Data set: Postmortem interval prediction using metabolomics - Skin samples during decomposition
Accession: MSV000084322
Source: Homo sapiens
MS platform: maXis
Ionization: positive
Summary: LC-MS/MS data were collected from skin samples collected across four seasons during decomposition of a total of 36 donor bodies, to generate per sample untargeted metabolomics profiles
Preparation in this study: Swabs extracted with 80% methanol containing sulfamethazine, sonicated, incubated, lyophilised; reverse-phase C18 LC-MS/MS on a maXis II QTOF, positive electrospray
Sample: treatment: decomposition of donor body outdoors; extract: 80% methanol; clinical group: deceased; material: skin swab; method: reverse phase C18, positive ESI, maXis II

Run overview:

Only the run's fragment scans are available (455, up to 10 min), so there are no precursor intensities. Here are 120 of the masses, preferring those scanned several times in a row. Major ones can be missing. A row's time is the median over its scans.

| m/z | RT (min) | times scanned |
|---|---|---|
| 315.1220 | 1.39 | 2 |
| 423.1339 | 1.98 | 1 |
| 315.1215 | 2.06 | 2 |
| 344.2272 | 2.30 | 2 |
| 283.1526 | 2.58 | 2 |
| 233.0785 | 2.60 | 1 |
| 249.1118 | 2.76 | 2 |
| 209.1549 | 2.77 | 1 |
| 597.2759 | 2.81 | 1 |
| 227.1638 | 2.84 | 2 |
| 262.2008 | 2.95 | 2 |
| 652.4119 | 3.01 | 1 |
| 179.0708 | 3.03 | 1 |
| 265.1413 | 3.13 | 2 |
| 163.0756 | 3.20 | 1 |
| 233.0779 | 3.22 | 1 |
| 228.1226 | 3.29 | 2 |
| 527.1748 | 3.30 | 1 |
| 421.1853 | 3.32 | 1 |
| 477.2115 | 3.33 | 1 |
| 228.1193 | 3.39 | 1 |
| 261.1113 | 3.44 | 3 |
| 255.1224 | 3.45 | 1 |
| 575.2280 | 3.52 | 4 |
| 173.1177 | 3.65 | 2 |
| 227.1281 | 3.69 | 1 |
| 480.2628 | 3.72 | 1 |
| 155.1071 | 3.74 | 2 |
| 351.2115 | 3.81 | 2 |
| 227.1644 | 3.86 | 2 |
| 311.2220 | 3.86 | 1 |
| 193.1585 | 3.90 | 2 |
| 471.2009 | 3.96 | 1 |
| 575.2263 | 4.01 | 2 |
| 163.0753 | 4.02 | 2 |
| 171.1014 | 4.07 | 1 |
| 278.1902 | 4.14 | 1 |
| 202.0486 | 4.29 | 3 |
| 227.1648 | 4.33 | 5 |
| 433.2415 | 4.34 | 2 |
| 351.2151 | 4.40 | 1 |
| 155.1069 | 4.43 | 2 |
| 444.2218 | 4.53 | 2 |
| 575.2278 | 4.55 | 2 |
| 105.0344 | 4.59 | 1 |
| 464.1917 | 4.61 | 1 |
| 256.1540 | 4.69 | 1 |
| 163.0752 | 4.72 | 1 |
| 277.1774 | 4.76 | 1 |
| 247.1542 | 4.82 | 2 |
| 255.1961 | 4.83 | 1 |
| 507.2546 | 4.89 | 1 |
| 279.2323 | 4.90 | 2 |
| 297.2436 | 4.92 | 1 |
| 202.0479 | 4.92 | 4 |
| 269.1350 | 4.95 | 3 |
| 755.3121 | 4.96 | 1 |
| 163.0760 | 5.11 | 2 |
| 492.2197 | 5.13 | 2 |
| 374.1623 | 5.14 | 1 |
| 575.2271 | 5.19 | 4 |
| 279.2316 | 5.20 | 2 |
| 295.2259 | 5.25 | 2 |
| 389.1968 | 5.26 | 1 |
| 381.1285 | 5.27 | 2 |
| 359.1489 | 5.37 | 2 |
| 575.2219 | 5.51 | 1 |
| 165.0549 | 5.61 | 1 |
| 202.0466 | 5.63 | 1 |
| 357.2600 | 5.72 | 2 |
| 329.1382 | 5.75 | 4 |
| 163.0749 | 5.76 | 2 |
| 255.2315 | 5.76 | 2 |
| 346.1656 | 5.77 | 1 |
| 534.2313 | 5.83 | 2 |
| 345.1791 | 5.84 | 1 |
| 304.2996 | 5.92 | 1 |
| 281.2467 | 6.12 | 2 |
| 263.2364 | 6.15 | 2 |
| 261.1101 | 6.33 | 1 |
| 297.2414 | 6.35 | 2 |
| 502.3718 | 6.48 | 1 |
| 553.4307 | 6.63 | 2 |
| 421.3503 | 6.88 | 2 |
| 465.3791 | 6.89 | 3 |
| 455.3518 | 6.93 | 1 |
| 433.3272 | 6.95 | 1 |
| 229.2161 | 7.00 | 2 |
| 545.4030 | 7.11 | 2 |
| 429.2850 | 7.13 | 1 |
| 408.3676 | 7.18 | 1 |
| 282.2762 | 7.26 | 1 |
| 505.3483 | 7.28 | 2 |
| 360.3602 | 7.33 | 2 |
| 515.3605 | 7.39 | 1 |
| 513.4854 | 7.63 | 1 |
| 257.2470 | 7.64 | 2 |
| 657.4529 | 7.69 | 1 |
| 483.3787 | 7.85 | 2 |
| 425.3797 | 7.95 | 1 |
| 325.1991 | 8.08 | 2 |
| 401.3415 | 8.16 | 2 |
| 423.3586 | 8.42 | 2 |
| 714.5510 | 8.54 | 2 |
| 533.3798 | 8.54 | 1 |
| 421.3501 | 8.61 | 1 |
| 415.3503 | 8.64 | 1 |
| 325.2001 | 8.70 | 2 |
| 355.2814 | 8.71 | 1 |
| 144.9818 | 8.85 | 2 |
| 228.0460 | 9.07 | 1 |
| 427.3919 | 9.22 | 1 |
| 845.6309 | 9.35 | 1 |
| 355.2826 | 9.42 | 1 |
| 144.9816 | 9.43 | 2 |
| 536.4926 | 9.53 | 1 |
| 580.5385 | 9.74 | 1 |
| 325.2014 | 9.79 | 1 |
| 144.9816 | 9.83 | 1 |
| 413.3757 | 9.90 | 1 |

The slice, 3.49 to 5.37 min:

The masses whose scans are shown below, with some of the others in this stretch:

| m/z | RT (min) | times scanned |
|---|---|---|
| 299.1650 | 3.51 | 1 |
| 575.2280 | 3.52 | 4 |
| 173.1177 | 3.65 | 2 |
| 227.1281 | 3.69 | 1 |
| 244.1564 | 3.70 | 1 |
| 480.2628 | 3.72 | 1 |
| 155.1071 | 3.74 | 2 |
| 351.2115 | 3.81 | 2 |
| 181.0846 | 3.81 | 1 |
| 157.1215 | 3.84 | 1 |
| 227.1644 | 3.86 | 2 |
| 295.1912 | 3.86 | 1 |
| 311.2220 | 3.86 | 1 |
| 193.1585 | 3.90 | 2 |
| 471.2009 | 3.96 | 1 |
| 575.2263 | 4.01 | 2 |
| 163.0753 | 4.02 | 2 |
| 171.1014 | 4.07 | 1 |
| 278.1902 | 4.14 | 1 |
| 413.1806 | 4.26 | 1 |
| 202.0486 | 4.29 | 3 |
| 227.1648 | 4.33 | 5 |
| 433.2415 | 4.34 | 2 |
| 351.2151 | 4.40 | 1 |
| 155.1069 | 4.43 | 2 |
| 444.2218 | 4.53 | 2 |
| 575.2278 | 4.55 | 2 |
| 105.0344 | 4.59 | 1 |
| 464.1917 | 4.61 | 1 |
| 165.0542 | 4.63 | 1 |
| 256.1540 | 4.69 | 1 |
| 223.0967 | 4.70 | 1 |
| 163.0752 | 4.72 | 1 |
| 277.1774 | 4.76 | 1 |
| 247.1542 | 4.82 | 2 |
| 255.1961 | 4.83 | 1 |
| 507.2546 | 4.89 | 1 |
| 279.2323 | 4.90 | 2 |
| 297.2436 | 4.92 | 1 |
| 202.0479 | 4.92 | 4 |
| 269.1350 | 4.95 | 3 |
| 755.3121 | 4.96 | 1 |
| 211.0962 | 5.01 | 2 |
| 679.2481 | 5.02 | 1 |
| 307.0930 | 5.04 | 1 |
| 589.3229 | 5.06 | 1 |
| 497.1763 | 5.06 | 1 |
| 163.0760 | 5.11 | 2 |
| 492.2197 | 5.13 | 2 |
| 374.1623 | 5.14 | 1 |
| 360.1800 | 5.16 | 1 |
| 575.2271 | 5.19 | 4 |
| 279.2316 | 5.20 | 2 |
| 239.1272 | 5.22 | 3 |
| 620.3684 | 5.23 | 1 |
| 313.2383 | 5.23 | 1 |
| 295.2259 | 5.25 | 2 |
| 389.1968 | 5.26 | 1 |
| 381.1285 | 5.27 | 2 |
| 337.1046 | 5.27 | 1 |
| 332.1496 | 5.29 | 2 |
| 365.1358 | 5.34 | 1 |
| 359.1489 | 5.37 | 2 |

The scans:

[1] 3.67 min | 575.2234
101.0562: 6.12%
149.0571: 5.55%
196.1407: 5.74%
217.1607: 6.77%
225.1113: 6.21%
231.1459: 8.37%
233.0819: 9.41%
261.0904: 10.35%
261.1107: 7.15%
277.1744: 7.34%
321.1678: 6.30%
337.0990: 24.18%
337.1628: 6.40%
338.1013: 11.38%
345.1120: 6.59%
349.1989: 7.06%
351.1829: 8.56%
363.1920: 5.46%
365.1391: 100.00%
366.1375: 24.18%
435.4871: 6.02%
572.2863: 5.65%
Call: Likely formula C31H36O9 ([M+Na]+, ion C31H36NaO9+). A better scan would help confirm this. Estimated probability 0.74.
Annotated peaks:
  149.0571 C7H10NaO2+
  217.1607 C15H21O+
  233.0819 C13H13O4+
  351.1829 C19H27O6+

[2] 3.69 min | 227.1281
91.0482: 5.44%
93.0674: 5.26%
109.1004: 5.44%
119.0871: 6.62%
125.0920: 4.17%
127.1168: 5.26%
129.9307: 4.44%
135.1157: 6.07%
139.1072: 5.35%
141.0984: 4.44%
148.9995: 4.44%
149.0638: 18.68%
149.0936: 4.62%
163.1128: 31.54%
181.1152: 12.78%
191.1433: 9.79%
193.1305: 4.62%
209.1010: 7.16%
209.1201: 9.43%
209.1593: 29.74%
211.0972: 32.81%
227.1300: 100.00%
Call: Ion formula probably C12H19O4+.

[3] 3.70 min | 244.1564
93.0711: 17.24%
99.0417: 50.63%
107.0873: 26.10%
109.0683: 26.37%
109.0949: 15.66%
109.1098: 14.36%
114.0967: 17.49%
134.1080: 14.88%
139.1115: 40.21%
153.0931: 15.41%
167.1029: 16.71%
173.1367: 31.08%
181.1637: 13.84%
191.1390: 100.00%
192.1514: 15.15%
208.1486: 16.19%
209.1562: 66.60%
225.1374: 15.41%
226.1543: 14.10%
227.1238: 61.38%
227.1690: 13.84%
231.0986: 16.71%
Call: Ion formula probably C12H22NO4+. A better scan would help confirm this. Much of the strong signal is not assigned to this ion.

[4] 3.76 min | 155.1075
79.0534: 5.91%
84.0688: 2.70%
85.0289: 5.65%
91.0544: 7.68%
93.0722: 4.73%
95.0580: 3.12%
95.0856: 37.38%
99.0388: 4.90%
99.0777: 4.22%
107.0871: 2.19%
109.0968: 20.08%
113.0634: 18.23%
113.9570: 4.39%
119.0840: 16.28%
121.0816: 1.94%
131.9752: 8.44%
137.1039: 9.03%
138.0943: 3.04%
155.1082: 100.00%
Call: Likely formula C9H14O2 ([M+H]+, ion C9H15O2+).

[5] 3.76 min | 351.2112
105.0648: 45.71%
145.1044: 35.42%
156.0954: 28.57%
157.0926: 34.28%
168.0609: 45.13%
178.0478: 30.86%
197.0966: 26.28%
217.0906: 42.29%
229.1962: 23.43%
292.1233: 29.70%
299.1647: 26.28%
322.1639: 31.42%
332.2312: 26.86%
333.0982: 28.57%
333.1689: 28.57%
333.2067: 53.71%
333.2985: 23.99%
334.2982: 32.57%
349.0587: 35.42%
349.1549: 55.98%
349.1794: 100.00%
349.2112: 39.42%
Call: Ion formula probably C18H32NaO5+. A better scan would help confirm this.

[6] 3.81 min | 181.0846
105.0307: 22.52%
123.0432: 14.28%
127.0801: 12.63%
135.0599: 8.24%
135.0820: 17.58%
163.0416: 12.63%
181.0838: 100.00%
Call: Likely formula C10H12O3 ([M+H]+, ion C10H13O3+).

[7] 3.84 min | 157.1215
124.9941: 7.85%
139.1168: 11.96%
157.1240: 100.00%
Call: The ion is C9H17O2+. A better scan would help confirm this.

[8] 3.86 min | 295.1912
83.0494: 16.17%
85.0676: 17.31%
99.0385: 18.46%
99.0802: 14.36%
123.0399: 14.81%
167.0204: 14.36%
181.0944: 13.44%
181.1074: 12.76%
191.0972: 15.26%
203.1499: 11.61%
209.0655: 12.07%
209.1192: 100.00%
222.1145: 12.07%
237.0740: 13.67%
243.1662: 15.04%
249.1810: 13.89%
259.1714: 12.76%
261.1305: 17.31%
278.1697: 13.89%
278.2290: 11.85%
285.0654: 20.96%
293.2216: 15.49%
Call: Ion formula probably C17H27O4+. A better scan would help confirm this. Much of the strong signal is not assigned to this ion.

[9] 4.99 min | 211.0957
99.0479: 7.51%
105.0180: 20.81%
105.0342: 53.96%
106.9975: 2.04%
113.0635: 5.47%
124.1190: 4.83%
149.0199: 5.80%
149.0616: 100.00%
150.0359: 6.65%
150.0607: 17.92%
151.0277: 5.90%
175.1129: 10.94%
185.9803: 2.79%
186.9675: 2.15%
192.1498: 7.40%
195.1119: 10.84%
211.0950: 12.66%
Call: Likely 2-(2-Hydroxyethoxy)ethyl benzoate, O=C(OCCOCCO)c1ccccc1 (C11H14O4, [M+H]+). Estimated probability 0.76. Class: Benzene and substituted derivatives. A better scan would help confirm this.
Annotated peaks:
  105.0180 C3H5O4+
  105.0342 C7H5O+ benzoyl
  149.0616 C9H9O2+ (piece *CCOC(=O)c1ccccc1)
  211.0950 C11H15O4+ precursor
Structure candidates for C11H14O4 [M+H]+, most likely first:
  2-(2-Hydroxyethoxy)ethyl benzoate, O=C(OCCOCCO)c1ccccc1 (0.76)
  other (0.24)

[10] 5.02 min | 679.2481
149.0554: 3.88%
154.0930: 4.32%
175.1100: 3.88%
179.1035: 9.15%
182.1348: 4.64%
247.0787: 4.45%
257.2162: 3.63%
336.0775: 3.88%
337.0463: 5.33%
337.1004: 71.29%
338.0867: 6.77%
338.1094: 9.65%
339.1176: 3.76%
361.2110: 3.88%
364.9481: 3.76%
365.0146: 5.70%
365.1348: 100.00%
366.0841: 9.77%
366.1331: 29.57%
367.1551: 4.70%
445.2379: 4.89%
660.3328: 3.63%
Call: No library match. No formula scored well.

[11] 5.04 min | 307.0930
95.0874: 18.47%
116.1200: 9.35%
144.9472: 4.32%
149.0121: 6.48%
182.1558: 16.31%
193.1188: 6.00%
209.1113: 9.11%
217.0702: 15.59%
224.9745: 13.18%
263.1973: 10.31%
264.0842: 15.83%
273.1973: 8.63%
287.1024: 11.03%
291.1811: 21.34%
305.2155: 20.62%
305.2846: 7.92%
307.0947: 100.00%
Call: Ion formula probably C17H16NaO4+. Another ion of the same compound would help confirm this.

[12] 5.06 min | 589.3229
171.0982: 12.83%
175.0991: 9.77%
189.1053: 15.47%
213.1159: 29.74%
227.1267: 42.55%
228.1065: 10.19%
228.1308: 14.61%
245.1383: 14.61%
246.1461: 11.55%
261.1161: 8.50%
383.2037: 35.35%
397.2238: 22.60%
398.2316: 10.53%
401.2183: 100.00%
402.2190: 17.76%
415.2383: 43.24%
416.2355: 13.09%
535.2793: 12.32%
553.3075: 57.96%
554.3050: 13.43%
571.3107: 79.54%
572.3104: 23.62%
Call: Ion formula probably C29H49O12+.
Annotated peaks:
  227.1267 C12H19O4+
  245.1383 C12H21O5+
  383.2037 C20H31O7+
  397.2238 C21H33O7+
  401.2183 C20H33O8+
  535.2793 C25H43O12+
  571.3107 C29H47O11+

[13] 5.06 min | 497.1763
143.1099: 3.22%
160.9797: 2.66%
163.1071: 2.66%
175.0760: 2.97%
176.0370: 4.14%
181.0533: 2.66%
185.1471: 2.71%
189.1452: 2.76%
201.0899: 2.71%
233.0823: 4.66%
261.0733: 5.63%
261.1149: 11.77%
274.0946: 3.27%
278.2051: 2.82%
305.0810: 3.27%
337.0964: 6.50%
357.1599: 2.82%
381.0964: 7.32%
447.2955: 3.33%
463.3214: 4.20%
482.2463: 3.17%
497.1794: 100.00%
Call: The ion is C25H30NaO9+. A better scan would help confirm this.

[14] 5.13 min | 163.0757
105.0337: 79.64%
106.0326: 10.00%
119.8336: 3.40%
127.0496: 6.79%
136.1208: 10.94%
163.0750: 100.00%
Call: Likely formula C10H10O2 ([M+H]+, ion C10H11O2+). Estimated probability 0.78.
Annotated peaks:
  105.0337 C7H5O+
  163.0750 C10H11O2+ precursor
Structure candidates for C10H10O2 [M+H]+, most likely first:
  Allyl benzoate, C=CCOC(=O)c1ccccc1 (0.25)
  Benzoylacetone, CC(=O)CC(=O)c1ccccc1 (0.10)
  1-(7-methoxycyclohepta-1,3,4,6-tetraen-1-yl)ethanone, COC1=CC=C=CC=C1C(C)=O (0.07)
  other (0.58)

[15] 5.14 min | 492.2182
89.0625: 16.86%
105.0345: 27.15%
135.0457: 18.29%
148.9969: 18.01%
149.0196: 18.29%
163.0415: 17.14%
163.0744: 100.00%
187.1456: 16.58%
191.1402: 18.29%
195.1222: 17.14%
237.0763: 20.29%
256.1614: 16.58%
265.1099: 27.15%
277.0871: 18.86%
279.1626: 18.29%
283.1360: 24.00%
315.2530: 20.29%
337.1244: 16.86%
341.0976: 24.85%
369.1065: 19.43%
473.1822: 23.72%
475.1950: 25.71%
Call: Ion formula probably C25H34NO9+. Another ion of the same compound would help confirm this. Estimated probability 0.69.
Annotated peaks:
  105.0345 C7H5O+
  135.0457 C8H7O2+
  163.0744 C10H11O2+
  195.1222 C8H19O5+
  237.0763 C12H13O5+
  475.1950 C25H31O9+

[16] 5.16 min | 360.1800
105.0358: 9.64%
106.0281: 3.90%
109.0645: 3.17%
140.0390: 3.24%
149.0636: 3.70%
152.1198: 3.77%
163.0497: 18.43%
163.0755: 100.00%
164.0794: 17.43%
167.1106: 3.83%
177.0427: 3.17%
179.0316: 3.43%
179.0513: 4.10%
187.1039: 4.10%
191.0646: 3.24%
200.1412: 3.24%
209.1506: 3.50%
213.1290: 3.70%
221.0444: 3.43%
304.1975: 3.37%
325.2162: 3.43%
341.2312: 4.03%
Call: Ion formula probably C20H26NO5+. A better scan would help confirm this. Estimated probability 0.84.
Annotated peaks:
  163.0755 C10H11O2+

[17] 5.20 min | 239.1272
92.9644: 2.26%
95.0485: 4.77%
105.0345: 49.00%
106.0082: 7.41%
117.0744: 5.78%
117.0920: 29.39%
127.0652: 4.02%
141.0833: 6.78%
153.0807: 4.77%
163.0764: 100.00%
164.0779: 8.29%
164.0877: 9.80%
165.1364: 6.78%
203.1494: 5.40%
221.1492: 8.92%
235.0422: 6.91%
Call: Likely formula C13H18O4 ([M+H]+, ion C13H19O4+). A better scan would help confirm this. Estimated probability 0.93.
Annotated peaks:
  95.0485 C6H7O+
  105.0345 C7H5O+
  117.0920 C6H13O2+
  163.0764 C10H11O2+

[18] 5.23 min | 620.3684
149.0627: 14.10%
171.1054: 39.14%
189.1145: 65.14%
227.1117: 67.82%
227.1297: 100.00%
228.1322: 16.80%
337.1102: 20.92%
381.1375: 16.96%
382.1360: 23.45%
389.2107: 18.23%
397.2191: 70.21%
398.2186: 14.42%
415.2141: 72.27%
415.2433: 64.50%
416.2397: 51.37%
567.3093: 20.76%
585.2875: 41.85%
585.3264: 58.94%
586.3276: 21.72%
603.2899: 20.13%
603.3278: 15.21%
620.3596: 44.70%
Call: Ion formula probably C30H54NO12+. A better scan would help confirm this. Estimated probability 0.83.
Annotated peaks:
  227.1117 C8H19O7+
  227.1297 C12H19O4+
  381.1375 C15H25O11+
  382.1360 C14H24NO11+
  397.2191 C21H33O7+
  398.2186 C20H32NO7+
  415.2141 C17H35O11+
  585.3264 C30H49O11+
  620.3596 C30H54NO12+ precursor

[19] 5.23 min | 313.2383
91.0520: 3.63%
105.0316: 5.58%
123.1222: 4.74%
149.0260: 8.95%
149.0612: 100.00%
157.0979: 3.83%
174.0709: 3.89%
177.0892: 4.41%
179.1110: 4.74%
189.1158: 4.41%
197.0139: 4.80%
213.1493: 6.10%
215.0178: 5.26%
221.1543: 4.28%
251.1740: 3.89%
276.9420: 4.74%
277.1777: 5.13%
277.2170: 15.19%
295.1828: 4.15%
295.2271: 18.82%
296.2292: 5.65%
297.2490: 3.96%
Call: Ion formula probably C18H33O4+. Estimated probability 0.66.
Annotated peaks:
  149.0612 C9H9O2+
  213.1493 C12H21O3+
  277.2170 C18H29O2+
  295.2271 C18H31O3+

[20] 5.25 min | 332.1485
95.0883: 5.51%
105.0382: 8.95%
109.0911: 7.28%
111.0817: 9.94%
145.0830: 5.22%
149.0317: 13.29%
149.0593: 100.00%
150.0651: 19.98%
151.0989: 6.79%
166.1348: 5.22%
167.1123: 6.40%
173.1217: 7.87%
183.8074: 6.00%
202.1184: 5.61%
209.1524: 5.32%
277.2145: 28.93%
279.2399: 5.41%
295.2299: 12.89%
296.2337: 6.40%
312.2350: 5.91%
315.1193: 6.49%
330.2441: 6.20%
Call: Ion formula probably C18H22NO5+. Estimated probability 0.62.
Annotated peaks:
  111.0817 C7H11O+
  149.0593 C9H9O2+
Structure candidates for C18H18O5 [M+NH4]+, most likely first:
  Diethylene glycol dibenzoate, O=C(OCCOCCOC(=O)c1ccccc1)c1ccccc1 (0.18)
  other (0.82)

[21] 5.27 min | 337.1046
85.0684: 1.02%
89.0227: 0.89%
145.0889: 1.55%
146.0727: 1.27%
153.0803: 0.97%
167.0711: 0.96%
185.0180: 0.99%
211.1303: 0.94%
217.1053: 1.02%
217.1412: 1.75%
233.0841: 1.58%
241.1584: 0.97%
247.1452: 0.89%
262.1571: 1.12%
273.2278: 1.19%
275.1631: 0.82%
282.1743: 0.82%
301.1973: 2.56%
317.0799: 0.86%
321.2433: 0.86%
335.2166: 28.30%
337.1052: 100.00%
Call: Ion formula probably C18H18NaO5+. Another ion of the same compound would help confirm this.

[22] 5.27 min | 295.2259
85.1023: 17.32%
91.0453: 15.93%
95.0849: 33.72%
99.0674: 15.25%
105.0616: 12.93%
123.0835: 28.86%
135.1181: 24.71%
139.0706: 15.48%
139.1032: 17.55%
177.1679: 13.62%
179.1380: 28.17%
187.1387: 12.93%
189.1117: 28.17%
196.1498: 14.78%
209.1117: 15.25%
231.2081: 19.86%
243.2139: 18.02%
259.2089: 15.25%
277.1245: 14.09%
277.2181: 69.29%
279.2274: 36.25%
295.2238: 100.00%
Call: Ion formula probably C18H31O3+. Much of the strong signal is not assigned to this ion.

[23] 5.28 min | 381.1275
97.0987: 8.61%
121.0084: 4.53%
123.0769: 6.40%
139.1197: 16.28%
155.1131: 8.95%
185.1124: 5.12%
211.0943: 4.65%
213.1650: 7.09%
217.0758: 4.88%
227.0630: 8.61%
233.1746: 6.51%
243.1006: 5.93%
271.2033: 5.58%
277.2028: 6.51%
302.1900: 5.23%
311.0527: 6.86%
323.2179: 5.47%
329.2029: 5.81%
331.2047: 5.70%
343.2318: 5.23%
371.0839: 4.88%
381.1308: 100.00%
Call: The ion is C20H22NaO6+. Another ion of the same compound would help confirm this.

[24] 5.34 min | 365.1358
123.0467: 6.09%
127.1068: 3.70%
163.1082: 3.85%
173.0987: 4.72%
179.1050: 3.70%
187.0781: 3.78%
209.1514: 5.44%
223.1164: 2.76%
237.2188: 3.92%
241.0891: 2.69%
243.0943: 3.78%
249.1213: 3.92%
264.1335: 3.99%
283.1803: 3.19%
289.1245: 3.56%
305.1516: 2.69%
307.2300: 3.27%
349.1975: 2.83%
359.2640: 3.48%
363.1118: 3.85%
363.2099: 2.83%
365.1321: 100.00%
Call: Ion formula probably C20H22NaO5+. Another ion of the same compound would help confirm this.

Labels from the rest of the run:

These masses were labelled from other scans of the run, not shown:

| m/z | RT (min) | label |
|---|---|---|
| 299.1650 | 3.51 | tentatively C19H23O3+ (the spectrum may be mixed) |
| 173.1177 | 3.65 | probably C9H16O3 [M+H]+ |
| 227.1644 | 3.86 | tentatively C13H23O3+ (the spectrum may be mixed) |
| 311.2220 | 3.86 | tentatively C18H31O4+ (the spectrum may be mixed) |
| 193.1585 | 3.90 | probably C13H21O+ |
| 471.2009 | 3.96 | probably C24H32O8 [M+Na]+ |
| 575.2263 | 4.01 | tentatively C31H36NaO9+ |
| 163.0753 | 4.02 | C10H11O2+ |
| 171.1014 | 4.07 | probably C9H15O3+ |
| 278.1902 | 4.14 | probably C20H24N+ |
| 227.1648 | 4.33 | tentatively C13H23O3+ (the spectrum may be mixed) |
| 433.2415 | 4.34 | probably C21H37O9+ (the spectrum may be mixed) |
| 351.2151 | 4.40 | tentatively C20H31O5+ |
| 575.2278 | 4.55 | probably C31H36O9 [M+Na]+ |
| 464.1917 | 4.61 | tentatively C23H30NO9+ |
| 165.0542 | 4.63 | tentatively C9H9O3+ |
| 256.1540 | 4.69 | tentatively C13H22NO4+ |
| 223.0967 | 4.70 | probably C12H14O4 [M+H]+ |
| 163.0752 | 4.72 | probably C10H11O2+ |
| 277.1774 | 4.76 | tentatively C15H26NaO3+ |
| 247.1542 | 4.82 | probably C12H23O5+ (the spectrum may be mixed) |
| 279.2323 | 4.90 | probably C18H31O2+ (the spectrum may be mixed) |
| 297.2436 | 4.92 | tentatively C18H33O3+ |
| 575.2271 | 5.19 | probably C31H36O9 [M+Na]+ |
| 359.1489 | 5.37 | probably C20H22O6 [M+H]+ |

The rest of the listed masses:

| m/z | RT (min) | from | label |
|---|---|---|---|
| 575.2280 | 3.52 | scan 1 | probably C31H36O9 [M+Na]+ |
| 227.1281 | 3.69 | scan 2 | tentatively C12H19O4+ |
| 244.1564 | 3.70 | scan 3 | tentatively C12H22NO4+ (the spectrum may be mixed) |
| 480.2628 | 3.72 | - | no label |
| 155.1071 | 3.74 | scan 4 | probably C9H14O2 [M+H]+ |
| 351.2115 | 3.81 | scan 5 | tentatively C18H32NaO5+ |
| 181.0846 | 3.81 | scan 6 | probably C10H12O3 [M+H]+ |
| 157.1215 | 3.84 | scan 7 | probably C9H17O2+ |
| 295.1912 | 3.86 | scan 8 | tentatively C17H27O4+ (the spectrum may be mixed) |
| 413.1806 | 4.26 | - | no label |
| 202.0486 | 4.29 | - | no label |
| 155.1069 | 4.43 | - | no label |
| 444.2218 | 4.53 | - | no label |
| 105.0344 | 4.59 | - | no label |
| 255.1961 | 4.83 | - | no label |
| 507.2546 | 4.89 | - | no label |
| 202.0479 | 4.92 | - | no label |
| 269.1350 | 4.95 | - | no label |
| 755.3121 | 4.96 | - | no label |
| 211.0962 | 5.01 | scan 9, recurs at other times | likely 2-(2-Hydroxyethoxy)ethyl benzoate, C11H14O4 [M+H]+, usually a lab contaminant (perhaps background, or a peak's tail) |
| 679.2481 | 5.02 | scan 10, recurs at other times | no label (perhaps background, or a peak's tail) |
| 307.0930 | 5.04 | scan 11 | tentatively C17H16NaO4+ |
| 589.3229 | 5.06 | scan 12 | tentatively C29H49O12+ |
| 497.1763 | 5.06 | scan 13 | probably C25H30NaO9+ |
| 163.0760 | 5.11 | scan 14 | probably C10H10O2 [M+H]+ |
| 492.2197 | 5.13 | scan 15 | tentatively C25H34NO9+ |
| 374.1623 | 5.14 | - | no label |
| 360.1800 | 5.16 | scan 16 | tentatively C20H26NO5+ |
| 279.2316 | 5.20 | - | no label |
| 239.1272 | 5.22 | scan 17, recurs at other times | probably C13H18O4 [M+H]+ (perhaps background, or a peak's tail) |
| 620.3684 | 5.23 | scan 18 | tentatively C30H54NO12+ |
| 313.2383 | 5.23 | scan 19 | tentatively C18H33O4+ |
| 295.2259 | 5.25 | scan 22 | tentatively C18H31O3+ (the spectrum may be mixed) |
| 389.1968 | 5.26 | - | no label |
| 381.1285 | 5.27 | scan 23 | probably C20H22NaO6+ |
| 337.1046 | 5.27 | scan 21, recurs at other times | tentatively C18H18NaO5+ (perhaps background, or a peak's tail) |
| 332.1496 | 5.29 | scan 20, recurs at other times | tentatively C18H22NO5+ (perhaps background, or a peak's tail) |
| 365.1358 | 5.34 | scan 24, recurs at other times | tentatively C20H22NaO5+ (perhaps background, or a peak's tail) |